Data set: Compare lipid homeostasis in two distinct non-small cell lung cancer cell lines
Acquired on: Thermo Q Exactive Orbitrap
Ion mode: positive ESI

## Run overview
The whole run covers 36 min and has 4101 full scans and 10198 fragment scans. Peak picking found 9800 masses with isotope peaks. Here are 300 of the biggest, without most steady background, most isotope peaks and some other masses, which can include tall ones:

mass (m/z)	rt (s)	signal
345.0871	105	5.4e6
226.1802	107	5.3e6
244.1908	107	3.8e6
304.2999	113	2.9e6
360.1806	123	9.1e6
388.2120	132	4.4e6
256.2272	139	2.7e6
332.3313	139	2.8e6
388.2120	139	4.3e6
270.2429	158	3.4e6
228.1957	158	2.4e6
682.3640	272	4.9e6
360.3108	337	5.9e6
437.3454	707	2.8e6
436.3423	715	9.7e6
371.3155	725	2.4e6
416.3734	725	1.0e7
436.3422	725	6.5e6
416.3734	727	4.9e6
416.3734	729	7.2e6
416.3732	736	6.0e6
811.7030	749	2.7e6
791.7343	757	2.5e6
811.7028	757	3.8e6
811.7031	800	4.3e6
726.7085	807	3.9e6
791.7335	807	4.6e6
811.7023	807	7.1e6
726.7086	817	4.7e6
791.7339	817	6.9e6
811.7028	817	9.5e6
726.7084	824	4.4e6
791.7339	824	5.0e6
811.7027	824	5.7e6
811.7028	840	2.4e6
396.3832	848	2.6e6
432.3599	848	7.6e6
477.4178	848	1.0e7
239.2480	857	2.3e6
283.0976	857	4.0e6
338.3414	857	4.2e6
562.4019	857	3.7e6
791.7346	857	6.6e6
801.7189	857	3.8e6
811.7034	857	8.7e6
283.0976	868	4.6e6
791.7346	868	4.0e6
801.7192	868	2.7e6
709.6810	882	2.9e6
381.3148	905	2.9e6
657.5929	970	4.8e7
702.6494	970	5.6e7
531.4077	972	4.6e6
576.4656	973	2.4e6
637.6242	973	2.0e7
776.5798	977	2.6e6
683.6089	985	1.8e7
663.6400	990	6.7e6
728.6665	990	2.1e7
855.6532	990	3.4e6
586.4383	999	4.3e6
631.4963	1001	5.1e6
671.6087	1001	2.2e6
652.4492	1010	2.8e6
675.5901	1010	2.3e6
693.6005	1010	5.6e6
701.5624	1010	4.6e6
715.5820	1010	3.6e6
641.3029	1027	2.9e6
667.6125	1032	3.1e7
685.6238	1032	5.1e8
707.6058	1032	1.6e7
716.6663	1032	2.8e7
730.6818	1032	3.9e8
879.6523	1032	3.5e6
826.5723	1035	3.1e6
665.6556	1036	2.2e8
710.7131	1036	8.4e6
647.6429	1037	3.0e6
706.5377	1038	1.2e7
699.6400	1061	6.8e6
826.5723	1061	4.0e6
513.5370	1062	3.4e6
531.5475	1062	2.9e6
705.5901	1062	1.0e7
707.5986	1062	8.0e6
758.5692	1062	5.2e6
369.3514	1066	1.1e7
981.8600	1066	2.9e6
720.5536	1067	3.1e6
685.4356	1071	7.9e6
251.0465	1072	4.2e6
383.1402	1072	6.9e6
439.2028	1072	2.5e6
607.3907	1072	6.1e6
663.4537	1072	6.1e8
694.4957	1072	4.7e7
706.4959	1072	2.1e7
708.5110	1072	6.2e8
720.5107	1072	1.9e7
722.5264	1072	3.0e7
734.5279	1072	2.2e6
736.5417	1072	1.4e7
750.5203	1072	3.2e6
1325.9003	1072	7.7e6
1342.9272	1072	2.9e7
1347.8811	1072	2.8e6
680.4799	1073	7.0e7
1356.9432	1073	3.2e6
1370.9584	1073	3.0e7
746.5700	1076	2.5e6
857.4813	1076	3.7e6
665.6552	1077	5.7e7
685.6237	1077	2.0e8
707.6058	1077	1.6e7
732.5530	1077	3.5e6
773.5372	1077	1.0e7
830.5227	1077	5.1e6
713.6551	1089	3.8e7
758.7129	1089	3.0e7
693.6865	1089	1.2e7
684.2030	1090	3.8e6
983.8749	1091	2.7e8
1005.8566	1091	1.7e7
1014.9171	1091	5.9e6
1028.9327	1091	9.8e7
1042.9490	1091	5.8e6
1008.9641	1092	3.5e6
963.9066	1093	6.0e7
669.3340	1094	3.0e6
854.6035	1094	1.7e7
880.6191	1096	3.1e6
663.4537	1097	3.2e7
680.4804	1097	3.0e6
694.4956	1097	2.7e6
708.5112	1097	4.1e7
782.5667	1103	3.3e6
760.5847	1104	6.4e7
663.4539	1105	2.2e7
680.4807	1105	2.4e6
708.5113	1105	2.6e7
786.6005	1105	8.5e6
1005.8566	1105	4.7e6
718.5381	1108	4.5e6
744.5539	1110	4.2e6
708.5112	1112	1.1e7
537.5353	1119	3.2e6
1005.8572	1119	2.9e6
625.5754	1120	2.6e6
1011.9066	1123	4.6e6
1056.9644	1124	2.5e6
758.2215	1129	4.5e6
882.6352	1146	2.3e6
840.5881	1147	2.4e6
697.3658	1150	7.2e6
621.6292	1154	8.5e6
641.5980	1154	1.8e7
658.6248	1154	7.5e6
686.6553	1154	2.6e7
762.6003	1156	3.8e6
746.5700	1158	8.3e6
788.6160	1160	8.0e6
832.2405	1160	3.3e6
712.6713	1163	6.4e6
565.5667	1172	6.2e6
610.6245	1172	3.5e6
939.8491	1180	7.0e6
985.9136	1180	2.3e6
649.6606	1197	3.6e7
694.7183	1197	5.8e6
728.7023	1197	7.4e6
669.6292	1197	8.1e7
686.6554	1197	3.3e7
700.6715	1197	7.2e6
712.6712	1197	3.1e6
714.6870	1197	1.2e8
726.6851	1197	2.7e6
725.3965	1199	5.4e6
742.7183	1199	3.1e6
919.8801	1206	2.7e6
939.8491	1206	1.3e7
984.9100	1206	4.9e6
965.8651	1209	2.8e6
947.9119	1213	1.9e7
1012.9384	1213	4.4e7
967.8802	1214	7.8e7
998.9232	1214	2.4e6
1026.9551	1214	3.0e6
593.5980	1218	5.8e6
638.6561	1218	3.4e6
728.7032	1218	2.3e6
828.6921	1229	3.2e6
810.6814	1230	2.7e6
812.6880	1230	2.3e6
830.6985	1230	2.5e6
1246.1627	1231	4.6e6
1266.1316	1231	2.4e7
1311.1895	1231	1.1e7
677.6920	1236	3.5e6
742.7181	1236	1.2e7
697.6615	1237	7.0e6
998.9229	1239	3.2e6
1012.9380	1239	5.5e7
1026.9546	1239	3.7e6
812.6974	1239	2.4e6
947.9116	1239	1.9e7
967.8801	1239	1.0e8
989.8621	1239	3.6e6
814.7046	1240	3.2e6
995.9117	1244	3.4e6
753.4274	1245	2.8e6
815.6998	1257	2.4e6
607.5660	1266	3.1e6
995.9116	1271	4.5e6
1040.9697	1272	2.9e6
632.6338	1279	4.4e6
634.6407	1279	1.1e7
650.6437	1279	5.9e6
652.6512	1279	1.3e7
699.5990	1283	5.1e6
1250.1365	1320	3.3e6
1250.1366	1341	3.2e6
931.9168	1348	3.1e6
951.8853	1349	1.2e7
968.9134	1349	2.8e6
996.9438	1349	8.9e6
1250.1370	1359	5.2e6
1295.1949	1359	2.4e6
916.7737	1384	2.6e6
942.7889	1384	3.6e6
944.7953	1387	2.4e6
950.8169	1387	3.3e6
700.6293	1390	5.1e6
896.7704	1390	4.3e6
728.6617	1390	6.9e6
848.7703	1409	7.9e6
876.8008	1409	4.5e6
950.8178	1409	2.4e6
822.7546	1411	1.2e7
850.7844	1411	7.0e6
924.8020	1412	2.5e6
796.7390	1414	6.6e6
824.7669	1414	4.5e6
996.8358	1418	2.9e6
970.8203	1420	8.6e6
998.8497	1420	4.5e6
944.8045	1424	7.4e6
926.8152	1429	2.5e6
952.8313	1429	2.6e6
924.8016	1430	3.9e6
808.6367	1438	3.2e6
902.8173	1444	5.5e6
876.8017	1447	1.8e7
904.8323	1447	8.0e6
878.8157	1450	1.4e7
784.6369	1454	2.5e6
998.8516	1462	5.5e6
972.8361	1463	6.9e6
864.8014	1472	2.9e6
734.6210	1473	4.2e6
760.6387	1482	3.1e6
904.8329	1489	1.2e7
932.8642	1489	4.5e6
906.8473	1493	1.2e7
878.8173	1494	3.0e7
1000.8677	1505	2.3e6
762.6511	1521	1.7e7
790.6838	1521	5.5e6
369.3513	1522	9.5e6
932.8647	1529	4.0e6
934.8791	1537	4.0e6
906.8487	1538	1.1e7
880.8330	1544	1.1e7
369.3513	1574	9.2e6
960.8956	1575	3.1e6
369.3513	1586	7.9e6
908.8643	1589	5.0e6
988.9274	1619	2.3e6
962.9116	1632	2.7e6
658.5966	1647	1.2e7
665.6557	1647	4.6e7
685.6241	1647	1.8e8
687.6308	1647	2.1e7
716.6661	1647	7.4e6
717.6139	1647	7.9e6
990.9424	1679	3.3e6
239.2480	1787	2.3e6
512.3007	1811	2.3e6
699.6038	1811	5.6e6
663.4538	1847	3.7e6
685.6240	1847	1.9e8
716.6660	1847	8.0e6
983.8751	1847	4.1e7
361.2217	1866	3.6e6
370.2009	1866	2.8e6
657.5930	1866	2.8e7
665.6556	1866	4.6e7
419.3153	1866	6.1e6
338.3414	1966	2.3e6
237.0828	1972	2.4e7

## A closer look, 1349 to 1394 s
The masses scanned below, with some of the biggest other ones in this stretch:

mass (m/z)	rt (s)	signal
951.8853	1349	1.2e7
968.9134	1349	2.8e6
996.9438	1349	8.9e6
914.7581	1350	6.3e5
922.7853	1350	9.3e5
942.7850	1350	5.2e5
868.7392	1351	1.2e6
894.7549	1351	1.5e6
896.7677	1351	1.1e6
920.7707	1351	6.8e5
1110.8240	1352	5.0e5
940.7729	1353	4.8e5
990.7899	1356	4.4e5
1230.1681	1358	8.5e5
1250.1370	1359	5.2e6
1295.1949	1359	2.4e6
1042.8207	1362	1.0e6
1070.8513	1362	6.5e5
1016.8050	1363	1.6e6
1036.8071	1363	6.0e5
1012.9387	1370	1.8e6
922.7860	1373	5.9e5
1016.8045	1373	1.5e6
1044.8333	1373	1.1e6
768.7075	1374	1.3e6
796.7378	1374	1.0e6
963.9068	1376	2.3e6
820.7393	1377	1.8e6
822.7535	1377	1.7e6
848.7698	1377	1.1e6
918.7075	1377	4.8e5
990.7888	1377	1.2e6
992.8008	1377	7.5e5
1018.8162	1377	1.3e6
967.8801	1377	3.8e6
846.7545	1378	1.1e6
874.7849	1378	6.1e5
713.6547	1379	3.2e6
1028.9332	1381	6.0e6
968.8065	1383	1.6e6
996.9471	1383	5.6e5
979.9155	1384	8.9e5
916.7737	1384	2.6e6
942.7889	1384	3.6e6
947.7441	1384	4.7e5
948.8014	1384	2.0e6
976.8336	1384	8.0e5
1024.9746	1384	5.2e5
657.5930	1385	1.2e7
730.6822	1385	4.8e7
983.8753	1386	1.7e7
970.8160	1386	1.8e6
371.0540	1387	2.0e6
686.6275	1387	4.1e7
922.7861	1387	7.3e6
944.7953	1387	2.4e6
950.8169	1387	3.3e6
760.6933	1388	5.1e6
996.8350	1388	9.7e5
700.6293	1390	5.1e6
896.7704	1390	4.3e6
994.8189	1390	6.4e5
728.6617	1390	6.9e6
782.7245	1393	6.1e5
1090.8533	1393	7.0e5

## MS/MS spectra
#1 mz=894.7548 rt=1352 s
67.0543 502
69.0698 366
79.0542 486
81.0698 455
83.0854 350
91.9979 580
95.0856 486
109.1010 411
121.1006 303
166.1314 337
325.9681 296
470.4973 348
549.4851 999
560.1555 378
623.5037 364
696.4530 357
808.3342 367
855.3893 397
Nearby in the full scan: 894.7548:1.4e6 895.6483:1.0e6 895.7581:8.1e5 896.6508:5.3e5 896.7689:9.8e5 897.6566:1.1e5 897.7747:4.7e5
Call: Best ion formula, uncertain: C57H100NO6+. Estimated probability 0.78.

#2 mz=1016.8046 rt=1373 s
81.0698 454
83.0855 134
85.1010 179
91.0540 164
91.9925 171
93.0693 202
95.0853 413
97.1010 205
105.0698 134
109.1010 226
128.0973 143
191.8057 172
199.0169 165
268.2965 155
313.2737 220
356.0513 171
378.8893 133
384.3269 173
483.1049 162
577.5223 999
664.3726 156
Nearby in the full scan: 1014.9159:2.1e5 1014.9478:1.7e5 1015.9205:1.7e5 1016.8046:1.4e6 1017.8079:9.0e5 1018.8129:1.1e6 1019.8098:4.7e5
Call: Fragments with one fitting formula: 109.1010 C8H13+, 97.1010 C7H13+, 95.0853 C7H11+, 93.0693 C7H9+, 81.0698 C6H9+.

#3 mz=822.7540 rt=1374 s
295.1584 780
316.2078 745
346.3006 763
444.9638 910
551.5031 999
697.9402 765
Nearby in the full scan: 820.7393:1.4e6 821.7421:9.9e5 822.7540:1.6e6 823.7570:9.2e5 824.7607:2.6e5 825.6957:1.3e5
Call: C51H100NO6+; most likely C51H96O6 as [M+NH4]+. No structure assigned.

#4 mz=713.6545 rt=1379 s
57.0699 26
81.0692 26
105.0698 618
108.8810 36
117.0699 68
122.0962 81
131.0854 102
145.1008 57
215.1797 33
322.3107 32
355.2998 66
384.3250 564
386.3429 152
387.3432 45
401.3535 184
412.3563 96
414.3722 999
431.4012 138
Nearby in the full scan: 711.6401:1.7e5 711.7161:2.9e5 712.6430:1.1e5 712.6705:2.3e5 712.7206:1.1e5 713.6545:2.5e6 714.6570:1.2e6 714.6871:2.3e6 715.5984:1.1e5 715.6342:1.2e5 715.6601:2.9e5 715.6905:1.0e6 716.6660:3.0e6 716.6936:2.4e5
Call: Candidate ion formulas, none certain: C46H85N2O3+ 0.80. Top candidate: [M+H]+ of C46H84N2O3. Under C46H85N2O3+: assigned ions: 414.3722 C28H48NO+, 401.3535 C26H45N2O+, 384.3250 C26H42NO+, 105.0698 C8H9+.

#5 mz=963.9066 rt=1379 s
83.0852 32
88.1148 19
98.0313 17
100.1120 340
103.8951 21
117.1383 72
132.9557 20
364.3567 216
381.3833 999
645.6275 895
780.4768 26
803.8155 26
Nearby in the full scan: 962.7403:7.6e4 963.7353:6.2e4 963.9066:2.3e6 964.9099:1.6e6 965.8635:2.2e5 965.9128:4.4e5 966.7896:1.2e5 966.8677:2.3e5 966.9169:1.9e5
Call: Fragments with one fitting formula: 117.1383 C6H17N2+, 100.1120 C6H14N+.

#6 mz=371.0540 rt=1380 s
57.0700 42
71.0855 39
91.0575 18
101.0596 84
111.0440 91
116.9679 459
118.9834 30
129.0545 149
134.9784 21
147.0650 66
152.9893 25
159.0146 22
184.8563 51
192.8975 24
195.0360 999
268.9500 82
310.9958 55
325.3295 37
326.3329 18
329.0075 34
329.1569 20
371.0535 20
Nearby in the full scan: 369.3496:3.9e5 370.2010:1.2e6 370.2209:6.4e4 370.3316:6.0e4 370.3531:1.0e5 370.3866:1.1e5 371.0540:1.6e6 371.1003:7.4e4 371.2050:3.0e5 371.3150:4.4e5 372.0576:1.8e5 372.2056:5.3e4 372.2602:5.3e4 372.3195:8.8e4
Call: Reads as metal adduct ion. Estimated probability 0.78.

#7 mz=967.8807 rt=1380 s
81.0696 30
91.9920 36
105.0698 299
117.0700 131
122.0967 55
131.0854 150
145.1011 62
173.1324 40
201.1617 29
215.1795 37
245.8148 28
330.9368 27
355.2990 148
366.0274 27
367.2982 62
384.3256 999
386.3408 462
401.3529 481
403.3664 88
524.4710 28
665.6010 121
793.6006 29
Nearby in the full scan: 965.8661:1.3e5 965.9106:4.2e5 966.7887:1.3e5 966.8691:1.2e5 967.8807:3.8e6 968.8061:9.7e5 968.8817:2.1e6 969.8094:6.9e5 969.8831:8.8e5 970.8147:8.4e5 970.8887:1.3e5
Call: Fragments with one fitting formula: 145.1011 C11H13+, 131.0854 C10H11+, 122.0967 C8H12N+, 117.0700 C9H9+, 105.0698 C8H9+.

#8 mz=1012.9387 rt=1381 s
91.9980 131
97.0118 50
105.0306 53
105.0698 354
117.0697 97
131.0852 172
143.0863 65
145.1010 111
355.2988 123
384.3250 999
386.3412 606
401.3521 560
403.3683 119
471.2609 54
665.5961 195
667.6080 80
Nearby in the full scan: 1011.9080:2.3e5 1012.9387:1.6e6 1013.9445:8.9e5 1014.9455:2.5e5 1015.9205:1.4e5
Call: Fragments with one fitting formula: 145.1010 C11H13+, 131.0852 C10H11+, 117.0697 C9H9+, 105.0698 C8H9+.

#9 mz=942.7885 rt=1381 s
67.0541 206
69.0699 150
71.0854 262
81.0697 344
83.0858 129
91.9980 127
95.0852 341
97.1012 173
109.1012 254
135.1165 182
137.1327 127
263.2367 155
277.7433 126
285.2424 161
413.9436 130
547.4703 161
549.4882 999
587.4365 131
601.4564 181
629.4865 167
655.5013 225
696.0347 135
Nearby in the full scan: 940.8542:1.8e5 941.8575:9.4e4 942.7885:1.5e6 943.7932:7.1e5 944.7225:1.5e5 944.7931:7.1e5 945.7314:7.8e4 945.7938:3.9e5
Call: Fragments: 549.4882 C35H65O4+, 109.1012 C8H13+, 95.0852 C7H11+, 81.0697 C6H9+, 71.0854 C5H11+, 67.0541 C5H7+. A weak lead: PA 52:2, C55H105O8P, [M+NH4]+. Estimated probability 0.56.

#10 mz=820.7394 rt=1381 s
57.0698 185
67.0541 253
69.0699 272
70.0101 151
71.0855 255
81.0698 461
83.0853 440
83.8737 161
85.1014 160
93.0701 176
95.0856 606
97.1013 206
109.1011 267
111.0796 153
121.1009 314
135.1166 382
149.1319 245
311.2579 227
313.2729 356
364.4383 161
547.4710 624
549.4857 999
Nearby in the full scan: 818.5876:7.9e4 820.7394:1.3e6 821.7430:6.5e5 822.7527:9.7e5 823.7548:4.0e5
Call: Assigned ions: 549.4857 C35H65O4+, 547.4710 C35H63O4+, 95.0856 C7H11+. Lipid: TG 48:2 (C51H94O6, [M+NH4]+). Only the total of carbons and double bonds is known.

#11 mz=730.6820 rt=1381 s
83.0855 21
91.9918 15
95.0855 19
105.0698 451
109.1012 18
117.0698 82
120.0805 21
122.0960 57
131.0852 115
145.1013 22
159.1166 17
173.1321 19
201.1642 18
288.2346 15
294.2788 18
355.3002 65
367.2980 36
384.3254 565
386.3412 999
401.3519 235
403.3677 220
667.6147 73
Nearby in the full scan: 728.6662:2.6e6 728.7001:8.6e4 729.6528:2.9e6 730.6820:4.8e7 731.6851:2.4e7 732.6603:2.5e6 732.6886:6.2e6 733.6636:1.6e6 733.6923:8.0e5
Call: Fragments with one fitting formula: 131.0852 C10H11+, 122.0960 C8H12N+, 117.0698 C9H9+, 105.0698 C8H9+. Candidate ion formulas, none certain: C46H88N3O3+ 0.37.

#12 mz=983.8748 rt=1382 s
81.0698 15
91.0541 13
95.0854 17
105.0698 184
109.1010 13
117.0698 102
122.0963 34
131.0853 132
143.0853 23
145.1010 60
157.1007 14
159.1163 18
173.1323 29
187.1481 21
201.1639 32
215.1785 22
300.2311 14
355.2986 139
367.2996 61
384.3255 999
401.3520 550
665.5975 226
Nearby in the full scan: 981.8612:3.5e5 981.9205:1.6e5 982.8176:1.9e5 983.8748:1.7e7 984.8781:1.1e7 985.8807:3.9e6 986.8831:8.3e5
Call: Fragments with one fitting formula: 145.1010 C11H13+, 131.0853 C10H11+, 117.0698 C9H9+, 105.0698 C8H9+.

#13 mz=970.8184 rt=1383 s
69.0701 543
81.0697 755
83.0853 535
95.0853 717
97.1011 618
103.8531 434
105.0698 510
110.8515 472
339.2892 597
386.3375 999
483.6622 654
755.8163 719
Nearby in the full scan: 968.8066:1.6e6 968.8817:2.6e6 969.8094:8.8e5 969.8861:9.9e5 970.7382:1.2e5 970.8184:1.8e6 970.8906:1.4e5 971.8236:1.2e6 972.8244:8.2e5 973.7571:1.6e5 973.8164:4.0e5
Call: C57H113NO8P+; most likely C57H109O8P as [M+NH4]+. No structure assigned. This scan alone may not settle the call. Estimated probability 0.70.

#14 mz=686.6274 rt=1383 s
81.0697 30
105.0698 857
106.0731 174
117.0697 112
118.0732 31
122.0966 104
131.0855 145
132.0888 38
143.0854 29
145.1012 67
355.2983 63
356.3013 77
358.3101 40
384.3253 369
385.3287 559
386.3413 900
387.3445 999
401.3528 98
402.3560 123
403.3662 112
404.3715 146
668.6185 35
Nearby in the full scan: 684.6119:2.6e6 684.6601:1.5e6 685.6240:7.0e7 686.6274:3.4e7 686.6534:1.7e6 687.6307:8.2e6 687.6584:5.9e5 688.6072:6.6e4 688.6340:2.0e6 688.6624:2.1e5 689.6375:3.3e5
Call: Fragments with one fitting formula: 145.1012 C11H13+, 131.0855 C10H11+, 122.0966 C8H12N+, 117.0697 C9H9+, 105.0698 C8H9+.

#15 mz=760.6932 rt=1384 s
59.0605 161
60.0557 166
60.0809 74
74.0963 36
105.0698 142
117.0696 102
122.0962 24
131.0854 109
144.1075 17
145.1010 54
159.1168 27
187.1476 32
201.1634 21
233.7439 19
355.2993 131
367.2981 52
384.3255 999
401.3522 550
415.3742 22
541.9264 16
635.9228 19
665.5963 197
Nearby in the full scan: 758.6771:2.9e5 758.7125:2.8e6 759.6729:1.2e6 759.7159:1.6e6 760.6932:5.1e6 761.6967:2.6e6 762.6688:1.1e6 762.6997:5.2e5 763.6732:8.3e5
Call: Fragments with one fitting formula: 131.0854 C10H11+, 117.0696 C9H9+, 105.0698 C8H9+, 60.0809 C3H10N+, 59.0605 C2H7N2+.

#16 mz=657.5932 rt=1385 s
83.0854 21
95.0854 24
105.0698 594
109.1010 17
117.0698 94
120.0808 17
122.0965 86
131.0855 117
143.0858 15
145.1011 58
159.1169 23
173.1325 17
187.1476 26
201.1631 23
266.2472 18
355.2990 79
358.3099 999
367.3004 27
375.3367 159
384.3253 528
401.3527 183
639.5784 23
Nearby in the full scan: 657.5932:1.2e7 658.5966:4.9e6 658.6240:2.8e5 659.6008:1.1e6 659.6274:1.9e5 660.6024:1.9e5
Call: Best ion formula, uncertain: C42H77N2O3+. Estimated probability 0.65.

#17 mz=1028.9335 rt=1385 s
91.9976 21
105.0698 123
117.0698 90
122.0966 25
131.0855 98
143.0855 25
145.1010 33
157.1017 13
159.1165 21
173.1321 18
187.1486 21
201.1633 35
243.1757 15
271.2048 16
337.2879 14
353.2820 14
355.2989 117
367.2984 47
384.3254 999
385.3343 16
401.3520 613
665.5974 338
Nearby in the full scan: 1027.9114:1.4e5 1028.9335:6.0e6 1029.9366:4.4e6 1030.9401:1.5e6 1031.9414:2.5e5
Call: Fragments with one fitting formula: 131.0855 C10H11+, 117.0698 C9H9+, 105.0698 C8H9+.

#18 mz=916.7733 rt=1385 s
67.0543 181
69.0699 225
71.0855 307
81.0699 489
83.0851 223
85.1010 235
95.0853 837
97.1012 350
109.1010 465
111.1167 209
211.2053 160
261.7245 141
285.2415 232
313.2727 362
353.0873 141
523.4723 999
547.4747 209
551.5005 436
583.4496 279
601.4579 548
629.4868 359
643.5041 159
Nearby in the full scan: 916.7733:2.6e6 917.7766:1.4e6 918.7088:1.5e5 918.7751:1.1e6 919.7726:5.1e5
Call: Fragments with one fitting formula: 109.1010 C8H13+, 97.1012 C7H13+, 95.0853 C7H11+, 81.0699 C6H9+, 71.0855 C5H11+.

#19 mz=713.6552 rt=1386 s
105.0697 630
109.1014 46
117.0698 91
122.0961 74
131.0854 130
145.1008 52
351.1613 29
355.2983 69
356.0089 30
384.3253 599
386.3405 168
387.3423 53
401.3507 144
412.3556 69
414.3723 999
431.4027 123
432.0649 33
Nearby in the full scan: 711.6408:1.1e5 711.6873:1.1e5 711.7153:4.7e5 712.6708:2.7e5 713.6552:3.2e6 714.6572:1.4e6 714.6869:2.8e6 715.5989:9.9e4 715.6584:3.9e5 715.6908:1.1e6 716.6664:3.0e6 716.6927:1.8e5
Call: Fragments with one fitting formula: 145.1008 C11H13+, 131.0854 C10H11+, 122.0961 C8H12N+, 117.0698 C9H9+, 105.0697 C8H9+. Candidate ion formulas, none certain: C46H85N2O3+ 0.81. Top candidate: [M+H]+ of C46H84N2O3.

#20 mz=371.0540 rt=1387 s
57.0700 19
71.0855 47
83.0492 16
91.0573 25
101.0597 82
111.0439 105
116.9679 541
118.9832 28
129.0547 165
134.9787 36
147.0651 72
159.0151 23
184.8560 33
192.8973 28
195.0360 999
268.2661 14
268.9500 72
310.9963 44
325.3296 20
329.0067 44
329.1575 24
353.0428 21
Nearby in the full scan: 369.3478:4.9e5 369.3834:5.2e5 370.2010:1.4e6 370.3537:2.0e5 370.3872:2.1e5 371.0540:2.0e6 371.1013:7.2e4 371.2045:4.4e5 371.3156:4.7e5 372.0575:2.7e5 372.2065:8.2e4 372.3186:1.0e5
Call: Reads as metal adduct ion. Estimated probability 0.78.

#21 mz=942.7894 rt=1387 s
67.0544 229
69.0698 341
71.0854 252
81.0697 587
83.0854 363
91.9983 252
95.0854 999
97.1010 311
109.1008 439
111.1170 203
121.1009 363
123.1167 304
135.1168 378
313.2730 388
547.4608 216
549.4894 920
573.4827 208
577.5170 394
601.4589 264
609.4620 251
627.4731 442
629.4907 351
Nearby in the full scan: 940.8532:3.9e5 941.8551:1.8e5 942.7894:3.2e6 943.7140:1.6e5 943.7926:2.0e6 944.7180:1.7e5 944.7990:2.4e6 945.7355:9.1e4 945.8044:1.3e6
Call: Fragments with one fitting formula: 135.1168 C10H15+, 109.1008 C8H13+, 95.0854 C7H11+, 83.0854 C6H11+, 81.0697 C6H9+.

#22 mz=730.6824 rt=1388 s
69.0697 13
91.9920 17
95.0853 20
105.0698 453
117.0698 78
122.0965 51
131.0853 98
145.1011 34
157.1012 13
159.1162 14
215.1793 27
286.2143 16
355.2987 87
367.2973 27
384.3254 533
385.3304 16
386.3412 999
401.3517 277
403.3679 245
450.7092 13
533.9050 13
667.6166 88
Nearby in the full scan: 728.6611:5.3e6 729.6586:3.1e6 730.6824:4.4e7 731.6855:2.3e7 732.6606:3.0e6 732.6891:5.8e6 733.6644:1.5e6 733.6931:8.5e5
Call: Fragments with one fitting formula: 131.0853 C10H11+, 122.0965 C8H12N+, 117.0698 C9H9+, 105.0698 C8H9+. Candidate ion formulas, none certain: C44H93NO4P+ 0.17; C46H88N3O3+ 0.09.

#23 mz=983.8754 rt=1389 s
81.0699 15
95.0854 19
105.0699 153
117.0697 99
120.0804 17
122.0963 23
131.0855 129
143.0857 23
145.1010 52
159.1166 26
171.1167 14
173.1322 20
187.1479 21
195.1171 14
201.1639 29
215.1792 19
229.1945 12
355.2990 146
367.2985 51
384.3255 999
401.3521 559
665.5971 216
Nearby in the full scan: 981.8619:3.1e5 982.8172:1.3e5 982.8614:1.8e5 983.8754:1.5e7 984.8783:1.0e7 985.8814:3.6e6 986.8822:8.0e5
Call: Fragments with one fitting formula: 145.1010 C11H13+, 131.0855 C10H11+, 117.0697 C9H9+, 105.0699 C8H9+.

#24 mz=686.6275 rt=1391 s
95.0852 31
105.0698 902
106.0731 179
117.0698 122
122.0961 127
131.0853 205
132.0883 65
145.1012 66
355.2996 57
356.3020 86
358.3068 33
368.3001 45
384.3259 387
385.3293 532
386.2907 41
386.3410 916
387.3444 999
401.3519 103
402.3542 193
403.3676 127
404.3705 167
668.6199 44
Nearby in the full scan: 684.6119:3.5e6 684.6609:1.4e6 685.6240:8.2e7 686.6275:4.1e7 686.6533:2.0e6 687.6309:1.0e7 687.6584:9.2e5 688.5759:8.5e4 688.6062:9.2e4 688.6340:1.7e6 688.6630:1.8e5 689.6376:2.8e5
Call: Fragments with one fitting formula: 145.1012 C11H13+, 131.0853 C10H11+, 122.0961 C8H12N+, 117.0698 C9H9+, 105.0698 C8H9+.

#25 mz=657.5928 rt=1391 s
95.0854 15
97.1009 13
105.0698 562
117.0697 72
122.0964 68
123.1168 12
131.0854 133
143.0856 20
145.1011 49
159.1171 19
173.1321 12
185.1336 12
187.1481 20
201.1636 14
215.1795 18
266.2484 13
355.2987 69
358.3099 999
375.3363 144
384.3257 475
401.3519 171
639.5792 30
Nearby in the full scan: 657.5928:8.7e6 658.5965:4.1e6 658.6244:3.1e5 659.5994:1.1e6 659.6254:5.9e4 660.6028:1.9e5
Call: Best ion formula, uncertain: C42H77N2O3+. Estimated probability 0.65.

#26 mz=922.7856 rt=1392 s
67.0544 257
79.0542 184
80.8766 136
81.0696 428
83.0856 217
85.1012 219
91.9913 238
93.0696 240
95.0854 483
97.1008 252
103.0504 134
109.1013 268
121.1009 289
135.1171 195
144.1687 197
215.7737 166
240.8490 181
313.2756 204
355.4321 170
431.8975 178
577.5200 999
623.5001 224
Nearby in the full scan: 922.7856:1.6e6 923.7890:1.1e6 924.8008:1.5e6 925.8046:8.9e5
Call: Peaks explained: 577.5200 C37H69O4+, 121.1009 C9H13+, 95.0854 C7H11+, 81.0696 C6H9+. Composition C59H104NO6+; not identified further. Estimated probability 1.00.

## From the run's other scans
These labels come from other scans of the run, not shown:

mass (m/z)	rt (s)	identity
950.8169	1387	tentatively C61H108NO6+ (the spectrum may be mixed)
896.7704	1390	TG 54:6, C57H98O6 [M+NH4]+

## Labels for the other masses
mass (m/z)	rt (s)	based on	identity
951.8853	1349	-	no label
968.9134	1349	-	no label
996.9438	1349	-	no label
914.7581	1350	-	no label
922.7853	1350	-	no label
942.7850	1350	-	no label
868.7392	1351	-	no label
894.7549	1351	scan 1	tentatively C57H100NO6+
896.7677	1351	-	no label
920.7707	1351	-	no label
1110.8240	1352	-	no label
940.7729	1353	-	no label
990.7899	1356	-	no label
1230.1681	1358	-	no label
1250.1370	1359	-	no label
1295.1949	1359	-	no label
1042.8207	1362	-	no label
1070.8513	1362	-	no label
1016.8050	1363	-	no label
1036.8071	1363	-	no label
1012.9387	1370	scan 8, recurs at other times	no label (perhaps background, or a peak's tail)
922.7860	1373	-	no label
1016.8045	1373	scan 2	no label
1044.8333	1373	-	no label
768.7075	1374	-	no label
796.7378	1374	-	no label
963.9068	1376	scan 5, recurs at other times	no label (perhaps background, or a peak's tail)
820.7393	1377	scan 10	TG 48:2, C51H94O6 [M+NH4]+
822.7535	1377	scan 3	probably C51H96O6 [M+NH4]+
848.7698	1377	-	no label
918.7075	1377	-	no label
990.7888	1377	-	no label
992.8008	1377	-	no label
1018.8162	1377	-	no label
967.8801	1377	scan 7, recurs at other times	no label (perhaps background, or a peak's tail)
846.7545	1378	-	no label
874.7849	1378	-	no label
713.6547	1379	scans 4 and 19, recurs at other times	no label (perhaps background, or a peak's tail)
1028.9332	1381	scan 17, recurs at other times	no label (perhaps background, or a peak's tail)
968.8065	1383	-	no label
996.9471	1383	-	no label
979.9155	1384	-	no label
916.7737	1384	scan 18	no label
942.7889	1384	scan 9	tentatively PA 52:2, C55H105O8P [M+NH4]+
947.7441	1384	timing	probably [M+Na]+ of the molecule that gives 942.7889 (tentatively PA 52:2)
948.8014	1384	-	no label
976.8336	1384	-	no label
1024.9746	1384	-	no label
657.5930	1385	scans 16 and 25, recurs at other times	tentatively C42H77N2O3+ (perhaps background, or a peak's tail)
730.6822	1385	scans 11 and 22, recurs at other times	no label (perhaps background, or a peak's tail)
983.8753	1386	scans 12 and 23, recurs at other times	no label (perhaps background, or a peak's tail)
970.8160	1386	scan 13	probably C57H109O8P [M+NH4]+
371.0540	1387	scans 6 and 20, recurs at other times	probably a metal adduct ion (perhaps background, or a peak's tail)
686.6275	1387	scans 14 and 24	no label
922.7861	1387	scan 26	C59H104NO6+
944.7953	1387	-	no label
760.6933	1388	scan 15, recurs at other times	no label (perhaps background, or a peak's tail)
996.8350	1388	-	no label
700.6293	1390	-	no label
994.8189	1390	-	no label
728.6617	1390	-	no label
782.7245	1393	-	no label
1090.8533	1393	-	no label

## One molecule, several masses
- At 1384 s, 2 masses probably come from one molecule, tentatively PA 52:2 (C55H105O8P): 942.7889 [M+NH4]+ and 947.7441 [M+Na]+.